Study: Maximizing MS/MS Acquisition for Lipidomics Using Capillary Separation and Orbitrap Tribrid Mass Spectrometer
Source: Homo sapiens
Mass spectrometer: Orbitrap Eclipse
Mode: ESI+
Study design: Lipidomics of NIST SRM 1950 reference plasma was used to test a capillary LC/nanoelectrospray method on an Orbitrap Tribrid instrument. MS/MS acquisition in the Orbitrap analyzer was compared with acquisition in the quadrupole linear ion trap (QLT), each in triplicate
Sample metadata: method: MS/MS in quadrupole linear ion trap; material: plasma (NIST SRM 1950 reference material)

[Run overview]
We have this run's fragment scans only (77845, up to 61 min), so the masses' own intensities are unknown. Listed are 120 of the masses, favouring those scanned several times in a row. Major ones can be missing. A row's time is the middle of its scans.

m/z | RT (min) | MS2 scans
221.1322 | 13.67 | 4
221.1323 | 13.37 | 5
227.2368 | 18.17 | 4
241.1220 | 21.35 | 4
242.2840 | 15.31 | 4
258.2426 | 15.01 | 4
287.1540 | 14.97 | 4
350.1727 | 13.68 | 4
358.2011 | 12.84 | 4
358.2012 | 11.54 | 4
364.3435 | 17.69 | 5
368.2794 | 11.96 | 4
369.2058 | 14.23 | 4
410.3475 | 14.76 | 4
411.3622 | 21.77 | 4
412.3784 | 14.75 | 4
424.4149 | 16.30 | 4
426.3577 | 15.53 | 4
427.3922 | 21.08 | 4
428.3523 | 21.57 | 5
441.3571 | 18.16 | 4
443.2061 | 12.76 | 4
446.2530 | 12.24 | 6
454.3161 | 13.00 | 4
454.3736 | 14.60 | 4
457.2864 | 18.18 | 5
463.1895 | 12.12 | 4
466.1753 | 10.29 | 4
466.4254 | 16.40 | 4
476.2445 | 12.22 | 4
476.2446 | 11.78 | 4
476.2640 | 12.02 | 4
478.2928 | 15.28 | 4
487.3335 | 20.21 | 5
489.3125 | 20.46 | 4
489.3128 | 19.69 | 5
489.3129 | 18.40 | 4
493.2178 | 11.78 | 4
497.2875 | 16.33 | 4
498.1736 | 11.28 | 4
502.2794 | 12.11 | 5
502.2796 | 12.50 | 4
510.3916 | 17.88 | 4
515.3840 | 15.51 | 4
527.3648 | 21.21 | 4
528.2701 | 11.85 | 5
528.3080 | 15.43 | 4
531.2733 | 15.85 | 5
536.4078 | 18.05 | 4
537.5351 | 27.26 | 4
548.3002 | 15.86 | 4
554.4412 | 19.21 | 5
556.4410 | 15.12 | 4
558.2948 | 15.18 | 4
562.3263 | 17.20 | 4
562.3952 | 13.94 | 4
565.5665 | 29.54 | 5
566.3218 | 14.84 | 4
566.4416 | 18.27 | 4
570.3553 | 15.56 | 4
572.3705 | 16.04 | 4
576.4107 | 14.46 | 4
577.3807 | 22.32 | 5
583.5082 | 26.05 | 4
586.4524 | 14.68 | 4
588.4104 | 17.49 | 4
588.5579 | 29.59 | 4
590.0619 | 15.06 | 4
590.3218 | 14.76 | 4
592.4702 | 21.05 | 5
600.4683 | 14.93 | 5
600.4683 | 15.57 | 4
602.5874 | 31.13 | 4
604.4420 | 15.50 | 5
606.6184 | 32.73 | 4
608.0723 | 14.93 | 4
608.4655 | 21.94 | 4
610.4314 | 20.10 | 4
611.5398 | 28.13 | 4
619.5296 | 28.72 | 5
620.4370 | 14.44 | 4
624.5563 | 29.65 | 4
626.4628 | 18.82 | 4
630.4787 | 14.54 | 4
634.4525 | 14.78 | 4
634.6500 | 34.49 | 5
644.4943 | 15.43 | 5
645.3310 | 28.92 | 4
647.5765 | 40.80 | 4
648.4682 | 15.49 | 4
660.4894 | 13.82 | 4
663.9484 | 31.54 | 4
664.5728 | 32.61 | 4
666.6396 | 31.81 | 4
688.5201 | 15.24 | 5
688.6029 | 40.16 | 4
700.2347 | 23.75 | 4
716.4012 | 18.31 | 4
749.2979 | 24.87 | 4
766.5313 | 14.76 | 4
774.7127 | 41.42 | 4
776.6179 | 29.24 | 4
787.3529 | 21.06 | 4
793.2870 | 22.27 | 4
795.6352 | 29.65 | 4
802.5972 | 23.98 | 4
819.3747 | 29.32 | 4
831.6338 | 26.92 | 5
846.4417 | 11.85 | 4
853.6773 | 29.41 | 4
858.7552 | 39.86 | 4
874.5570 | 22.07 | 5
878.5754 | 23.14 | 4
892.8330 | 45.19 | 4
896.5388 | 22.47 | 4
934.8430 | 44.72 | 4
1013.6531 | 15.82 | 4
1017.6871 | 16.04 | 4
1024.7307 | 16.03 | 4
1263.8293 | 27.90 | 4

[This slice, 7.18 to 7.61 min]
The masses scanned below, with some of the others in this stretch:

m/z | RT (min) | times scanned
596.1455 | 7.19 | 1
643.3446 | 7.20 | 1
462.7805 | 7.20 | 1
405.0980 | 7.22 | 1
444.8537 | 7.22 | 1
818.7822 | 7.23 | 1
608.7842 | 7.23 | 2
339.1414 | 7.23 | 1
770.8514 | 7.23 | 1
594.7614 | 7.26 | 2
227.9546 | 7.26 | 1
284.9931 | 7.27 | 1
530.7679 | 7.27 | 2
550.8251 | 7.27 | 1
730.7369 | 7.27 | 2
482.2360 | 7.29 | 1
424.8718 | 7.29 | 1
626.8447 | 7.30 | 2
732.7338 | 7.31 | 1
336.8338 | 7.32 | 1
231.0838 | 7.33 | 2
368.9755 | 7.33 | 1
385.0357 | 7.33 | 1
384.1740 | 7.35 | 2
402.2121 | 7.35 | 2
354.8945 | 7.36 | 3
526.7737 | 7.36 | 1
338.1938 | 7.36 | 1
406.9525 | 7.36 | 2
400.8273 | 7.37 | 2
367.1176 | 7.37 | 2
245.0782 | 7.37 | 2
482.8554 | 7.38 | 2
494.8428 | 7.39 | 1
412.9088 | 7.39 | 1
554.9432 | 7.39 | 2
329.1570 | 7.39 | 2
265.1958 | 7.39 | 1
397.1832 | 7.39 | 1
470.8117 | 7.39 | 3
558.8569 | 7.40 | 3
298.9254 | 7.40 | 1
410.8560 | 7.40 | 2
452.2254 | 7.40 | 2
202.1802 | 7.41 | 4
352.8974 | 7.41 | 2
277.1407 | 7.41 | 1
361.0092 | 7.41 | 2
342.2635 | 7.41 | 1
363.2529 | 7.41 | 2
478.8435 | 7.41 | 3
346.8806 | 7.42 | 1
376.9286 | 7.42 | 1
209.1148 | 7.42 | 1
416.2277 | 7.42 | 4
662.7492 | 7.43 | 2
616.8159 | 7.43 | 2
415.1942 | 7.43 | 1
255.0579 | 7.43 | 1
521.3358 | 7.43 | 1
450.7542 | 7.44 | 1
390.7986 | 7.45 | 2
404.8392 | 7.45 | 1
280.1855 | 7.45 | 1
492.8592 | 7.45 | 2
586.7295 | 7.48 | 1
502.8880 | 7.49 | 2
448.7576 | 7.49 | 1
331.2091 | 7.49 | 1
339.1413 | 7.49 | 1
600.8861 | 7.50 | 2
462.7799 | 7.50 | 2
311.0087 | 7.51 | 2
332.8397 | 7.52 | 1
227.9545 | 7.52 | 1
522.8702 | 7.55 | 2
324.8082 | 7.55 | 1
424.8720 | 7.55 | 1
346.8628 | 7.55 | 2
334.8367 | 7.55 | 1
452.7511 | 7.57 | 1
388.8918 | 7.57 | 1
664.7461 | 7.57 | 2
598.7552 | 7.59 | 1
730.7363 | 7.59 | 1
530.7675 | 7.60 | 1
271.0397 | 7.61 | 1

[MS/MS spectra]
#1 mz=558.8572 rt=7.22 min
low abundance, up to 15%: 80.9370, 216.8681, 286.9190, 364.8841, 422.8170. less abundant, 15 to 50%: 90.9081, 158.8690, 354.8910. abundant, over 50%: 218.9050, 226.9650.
Reads as inorganic or metal-containing ion.

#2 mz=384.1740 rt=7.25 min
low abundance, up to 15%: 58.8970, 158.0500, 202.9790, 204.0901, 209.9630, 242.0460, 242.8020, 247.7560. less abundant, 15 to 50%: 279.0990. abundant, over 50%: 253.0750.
Best ion formula, uncertain: C21H26N3O2S+. Much of the strong signal is not assigned to this ion.

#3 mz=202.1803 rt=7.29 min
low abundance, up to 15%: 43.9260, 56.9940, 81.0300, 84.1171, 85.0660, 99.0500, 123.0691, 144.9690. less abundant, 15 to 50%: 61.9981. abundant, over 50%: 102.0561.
Best ion formula, uncertain: C11H24NO2+. This scan alone may not settle the call.

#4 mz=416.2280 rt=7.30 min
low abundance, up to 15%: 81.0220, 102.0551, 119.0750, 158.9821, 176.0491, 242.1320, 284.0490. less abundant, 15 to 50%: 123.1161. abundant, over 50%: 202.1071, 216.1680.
The ion is C20H34NO8+. This scan alone may not settle the call.

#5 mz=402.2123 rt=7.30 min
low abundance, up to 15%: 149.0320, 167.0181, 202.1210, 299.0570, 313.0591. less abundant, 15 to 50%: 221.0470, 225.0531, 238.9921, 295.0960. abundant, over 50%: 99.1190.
Reads as siloxane background ion. This scan alone may not settle the call.

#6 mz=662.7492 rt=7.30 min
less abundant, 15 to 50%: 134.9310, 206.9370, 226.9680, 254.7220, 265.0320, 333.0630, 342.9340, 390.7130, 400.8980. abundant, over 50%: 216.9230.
Reads as inorganic or metal-containing ion.

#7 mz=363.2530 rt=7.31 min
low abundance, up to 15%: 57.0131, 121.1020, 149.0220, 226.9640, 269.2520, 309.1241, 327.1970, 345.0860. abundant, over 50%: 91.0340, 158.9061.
Best ion formula, uncertain: C22H35O4+. Much of the strong signal is not assigned to this ion.

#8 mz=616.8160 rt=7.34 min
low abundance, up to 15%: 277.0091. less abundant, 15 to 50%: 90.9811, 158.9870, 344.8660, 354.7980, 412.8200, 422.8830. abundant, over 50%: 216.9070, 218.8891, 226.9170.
Reads as inorganic or metal-containing ion.

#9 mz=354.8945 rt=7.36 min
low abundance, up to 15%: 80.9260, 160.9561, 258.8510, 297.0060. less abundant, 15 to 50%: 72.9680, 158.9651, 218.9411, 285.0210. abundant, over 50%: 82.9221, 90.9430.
Reads as inorganic or metal-containing ion.

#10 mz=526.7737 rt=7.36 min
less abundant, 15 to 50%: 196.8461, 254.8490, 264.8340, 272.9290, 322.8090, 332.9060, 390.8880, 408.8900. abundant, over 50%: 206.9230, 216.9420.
Reads as inorganic or metal-containing ion.

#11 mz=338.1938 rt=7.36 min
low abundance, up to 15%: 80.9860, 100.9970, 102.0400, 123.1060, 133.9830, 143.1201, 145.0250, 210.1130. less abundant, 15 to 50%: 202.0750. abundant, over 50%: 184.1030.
The ion is C16H29NNaO5+. This ion alone may not settle the call. Much of the strong signal is not assigned to this ion.

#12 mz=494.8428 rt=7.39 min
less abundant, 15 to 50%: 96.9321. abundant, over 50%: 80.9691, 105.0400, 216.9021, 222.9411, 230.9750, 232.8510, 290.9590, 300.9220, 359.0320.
Reads as inorganic or metal-containing ion.

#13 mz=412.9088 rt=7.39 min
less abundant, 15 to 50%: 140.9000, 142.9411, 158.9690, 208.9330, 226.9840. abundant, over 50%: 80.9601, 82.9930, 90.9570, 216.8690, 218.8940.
Reads as inorganic or metal-containing ion.

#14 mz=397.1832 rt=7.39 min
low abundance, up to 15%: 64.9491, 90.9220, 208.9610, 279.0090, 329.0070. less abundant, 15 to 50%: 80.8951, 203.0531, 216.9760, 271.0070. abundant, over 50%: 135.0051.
Best ion formula, uncertain: C18H30NaO8+.

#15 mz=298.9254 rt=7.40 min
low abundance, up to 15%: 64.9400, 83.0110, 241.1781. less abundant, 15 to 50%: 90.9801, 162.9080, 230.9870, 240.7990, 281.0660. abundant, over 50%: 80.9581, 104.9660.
Reads as inorganic or metal-containing ion.

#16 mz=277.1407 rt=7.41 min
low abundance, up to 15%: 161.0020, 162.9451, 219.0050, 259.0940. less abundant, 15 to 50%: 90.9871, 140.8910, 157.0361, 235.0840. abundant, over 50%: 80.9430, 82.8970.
Best ion formula, uncertain: C14H22NaO4+. This ion alone may not settle the call. Much of the strong signal is not assigned to this ion.

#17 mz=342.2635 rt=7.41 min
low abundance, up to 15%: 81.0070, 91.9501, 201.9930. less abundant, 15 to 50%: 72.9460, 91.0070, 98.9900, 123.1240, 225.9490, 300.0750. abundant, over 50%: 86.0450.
Best ion formula, uncertain: C19H36NO4+. This scan alone may not settle the call. Much of the strong signal is not assigned to this ion.

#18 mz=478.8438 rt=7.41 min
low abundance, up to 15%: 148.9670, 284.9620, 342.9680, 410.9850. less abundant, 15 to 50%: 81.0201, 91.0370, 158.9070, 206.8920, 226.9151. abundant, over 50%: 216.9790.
Reads as inorganic or metal-containing ion.

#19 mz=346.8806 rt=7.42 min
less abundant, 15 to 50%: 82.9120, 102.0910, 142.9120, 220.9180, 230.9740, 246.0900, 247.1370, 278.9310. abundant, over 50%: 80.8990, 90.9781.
Reads as inorganic or metal-containing ion. This scan alone may not settle the call.

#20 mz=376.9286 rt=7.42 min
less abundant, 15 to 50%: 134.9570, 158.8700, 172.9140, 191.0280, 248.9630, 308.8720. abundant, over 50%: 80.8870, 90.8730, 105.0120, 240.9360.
Reads as inorganic or metal-containing ion.

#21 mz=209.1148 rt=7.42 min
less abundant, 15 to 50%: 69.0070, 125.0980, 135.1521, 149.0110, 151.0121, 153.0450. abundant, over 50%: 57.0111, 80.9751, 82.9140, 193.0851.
No confident formula. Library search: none.

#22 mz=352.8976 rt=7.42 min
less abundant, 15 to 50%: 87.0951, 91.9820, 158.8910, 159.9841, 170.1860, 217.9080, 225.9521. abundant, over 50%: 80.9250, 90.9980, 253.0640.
Reads as inorganic or metal-containing ion. This scan alone may not settle the call.

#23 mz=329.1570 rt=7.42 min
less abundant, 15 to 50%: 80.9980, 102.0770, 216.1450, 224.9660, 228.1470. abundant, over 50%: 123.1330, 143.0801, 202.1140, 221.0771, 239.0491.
No confident formula. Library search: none.

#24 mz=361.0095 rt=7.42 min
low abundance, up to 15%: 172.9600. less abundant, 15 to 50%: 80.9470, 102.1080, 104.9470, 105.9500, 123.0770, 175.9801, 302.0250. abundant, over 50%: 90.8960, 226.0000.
Reads as inorganic or metal-containing ion. This scan alone may not settle the call.

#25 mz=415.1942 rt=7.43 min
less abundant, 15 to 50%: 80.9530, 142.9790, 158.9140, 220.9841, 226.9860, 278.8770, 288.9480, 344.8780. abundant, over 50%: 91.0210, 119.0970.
Best ion formula, uncertain: C18H32NaO9+. This ion alone may not settle the call. Much of the strong signal is not assigned to this ion.

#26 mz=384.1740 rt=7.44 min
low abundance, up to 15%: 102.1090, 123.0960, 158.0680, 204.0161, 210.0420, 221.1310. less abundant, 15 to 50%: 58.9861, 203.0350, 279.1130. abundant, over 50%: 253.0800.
Best ion formula, uncertain: C21H26N3O2S+.

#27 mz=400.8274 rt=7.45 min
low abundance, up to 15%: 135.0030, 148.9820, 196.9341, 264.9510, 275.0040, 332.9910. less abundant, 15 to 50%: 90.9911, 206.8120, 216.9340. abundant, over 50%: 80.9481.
Reads as inorganic or metal-containing ion.

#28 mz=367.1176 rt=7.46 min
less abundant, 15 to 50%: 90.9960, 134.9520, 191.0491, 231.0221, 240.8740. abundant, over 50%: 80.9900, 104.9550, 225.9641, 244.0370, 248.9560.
Best ion formula, uncertain: C21H19O6+. Much of the strong signal is not assigned to this ion.

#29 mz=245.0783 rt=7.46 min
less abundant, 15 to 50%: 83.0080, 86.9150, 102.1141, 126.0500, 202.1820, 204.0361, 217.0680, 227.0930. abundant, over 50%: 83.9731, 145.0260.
Best ion formula, uncertain: C12H14NaO4+.

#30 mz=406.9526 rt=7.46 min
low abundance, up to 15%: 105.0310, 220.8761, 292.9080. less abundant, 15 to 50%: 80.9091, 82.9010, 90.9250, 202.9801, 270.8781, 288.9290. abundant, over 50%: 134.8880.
Reads as inorganic or metal-containing ion.

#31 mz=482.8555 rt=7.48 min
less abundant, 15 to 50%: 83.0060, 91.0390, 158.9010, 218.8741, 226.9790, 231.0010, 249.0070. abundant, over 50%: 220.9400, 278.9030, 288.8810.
Reads as inorganic or metal-containing ion.

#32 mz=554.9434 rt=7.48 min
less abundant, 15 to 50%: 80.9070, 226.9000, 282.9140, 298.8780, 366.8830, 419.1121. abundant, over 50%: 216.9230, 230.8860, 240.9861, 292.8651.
Reads as inorganic or metal-containing ion.

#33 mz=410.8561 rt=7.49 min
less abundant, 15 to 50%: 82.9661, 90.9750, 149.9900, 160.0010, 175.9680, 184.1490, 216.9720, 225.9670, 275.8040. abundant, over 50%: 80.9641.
Reads as inorganic or metal-containing ion. This scan alone may not settle the call.

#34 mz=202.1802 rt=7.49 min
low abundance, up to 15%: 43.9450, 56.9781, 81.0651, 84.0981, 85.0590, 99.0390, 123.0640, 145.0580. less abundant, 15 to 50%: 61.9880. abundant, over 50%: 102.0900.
The ion is C11H24NO2+.

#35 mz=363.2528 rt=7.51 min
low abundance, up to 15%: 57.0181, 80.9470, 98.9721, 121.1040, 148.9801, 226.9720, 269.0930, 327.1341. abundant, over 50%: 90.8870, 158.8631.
Best ion formula, uncertain: C22H35O4+. Much of the strong signal is not assigned to this ion.

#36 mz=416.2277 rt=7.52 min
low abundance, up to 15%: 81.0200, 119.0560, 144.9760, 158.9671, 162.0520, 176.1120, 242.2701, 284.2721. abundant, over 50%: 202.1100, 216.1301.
The ion is C20H34NO8+. This scan alone may not settle the call. Much of the strong signal is not assigned to this ion.

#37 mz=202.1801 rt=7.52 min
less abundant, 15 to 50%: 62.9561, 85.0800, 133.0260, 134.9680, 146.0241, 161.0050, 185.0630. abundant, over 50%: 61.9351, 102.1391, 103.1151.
Best ion formula, uncertain: C11H24NO2+. Much of the strong signal is not assigned to this ion.

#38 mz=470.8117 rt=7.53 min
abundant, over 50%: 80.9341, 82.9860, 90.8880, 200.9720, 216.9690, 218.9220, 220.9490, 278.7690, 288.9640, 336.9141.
Reads as inorganic or metal-containing ion.

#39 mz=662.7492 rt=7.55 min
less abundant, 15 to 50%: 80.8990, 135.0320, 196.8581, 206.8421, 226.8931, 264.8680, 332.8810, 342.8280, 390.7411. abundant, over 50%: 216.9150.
Reads as inorganic or metal-containing ion.

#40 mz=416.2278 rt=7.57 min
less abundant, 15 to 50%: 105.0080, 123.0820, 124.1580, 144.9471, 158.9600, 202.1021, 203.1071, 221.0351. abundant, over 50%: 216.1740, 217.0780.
The ion is C20H34NO8+. This scan alone may not settle the call. Much of the strong signal is not assigned to this ion.

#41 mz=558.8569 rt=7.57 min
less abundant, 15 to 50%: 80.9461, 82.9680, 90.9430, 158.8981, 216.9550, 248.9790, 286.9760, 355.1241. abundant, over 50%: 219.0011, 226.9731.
Reads as inorganic or metal-containing ion.

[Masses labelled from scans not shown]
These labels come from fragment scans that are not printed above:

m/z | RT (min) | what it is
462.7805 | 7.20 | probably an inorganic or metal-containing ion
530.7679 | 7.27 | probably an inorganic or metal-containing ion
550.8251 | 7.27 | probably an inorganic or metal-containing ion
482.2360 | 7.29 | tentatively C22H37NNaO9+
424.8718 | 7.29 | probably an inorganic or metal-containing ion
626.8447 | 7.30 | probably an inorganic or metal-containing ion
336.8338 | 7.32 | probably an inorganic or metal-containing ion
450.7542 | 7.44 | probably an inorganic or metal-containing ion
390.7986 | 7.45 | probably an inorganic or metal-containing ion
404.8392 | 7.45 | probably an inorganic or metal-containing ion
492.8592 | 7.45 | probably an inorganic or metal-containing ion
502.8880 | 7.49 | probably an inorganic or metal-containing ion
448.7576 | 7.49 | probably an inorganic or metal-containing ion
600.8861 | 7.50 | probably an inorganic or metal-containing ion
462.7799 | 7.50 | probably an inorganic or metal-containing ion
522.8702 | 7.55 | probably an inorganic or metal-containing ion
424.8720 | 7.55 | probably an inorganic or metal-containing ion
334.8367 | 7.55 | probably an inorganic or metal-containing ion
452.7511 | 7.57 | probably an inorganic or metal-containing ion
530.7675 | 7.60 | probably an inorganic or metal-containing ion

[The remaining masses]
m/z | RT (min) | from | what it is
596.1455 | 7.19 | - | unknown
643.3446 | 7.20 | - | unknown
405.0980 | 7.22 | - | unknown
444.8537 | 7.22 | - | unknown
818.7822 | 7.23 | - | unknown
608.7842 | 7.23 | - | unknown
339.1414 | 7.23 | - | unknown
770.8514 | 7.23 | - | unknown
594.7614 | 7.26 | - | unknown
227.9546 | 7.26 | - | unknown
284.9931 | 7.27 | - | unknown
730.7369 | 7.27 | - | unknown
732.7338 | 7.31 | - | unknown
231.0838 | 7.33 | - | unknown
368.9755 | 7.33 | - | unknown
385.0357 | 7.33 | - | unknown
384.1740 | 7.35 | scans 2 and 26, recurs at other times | tentatively C21H26N3O2S+ (the spectrum may be mixed) (perhaps background, or a peak's tail)
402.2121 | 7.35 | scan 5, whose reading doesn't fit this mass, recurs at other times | unknown (perhaps background, or a peak's tail)
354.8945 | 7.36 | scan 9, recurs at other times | probably an inorganic or metal-containing ion (perhaps background, or a peak's tail)
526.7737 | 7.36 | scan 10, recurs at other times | probably an inorganic or metal-containing ion (perhaps background, or a peak's tail)
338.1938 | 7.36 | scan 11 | probably C16H29NNaO5+ (the spectrum may be mixed)
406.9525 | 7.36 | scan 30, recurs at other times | probably an inorganic or metal-containing ion (perhaps background, or a peak's tail)
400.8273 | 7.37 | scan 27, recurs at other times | probably an inorganic or metal-containing ion (perhaps background, or a peak's tail)
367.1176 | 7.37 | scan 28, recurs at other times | tentatively C21H19O6+ (the spectrum may be mixed) (perhaps background, or a peak's tail)
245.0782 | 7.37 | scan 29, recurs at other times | tentatively C12H14NaO4+ (perhaps background, or a peak's tail)
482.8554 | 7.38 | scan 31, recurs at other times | probably an inorganic or metal-containing ion (perhaps background, or a peak's tail)
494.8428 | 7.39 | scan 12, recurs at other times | probably an inorganic or metal-containing ion (perhaps background, or a peak's tail)
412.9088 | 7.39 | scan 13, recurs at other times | probably an inorganic or metal-containing ion (perhaps background, or a peak's tail)
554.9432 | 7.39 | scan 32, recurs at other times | probably an inorganic or metal-containing ion (perhaps background, or a peak's tail)
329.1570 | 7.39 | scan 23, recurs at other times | unknown (perhaps background, or a peak's tail)
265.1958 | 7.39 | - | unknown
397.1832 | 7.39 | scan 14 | tentatively C18H30NaO8+
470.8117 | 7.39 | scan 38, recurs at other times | probably an inorganic or metal-containing ion (perhaps background, or a peak's tail)
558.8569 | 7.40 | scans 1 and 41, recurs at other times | probably an inorganic or metal-containing ion (perhaps background, or a peak's tail)
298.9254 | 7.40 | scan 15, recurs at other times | probably an inorganic or metal-containing ion (perhaps background, or a peak's tail)
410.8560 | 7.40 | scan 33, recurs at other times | probably an inorganic or metal-containing ion (perhaps background, or a peak's tail)
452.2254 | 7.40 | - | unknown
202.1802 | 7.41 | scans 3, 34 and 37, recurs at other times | tentatively C11H24NO2+ (perhaps background, or a peak's tail)
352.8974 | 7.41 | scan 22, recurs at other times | probably an inorganic or metal-containing ion (perhaps background, or a peak's tail)
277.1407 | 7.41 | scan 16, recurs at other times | tentatively C14H22NaO4+ (the spectrum may be mixed) (perhaps background, or a peak's tail)
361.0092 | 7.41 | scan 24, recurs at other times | probably an inorganic or metal-containing ion (perhaps background, or a peak's tail)
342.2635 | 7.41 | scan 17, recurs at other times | tentatively C19H36NO4+ (the spectrum may be mixed) (perhaps background, or a peak's tail)
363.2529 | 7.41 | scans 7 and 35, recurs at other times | tentatively C22H35O4+ (the spectrum may be mixed) (perhaps background, or a peak's tail)
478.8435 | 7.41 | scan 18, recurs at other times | probably an inorganic or metal-containing ion (perhaps background, or a peak's tail)
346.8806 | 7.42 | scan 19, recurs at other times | probably an inorganic or metal-containing ion (perhaps background, or a peak's tail)
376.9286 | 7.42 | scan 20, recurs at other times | probably an inorganic or metal-containing ion (perhaps background, or a peak's tail)
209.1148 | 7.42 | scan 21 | unknown
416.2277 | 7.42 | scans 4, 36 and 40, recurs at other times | probably C20H34NO8+ (perhaps background, or a peak's tail)
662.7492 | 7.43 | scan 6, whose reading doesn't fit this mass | unknown
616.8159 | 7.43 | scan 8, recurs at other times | probably an inorganic or metal-containing ion (perhaps background, or a peak's tail)
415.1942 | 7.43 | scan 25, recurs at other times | tentatively C18H32NaO9+ (the spectrum may be mixed) (perhaps background, or a peak's tail)
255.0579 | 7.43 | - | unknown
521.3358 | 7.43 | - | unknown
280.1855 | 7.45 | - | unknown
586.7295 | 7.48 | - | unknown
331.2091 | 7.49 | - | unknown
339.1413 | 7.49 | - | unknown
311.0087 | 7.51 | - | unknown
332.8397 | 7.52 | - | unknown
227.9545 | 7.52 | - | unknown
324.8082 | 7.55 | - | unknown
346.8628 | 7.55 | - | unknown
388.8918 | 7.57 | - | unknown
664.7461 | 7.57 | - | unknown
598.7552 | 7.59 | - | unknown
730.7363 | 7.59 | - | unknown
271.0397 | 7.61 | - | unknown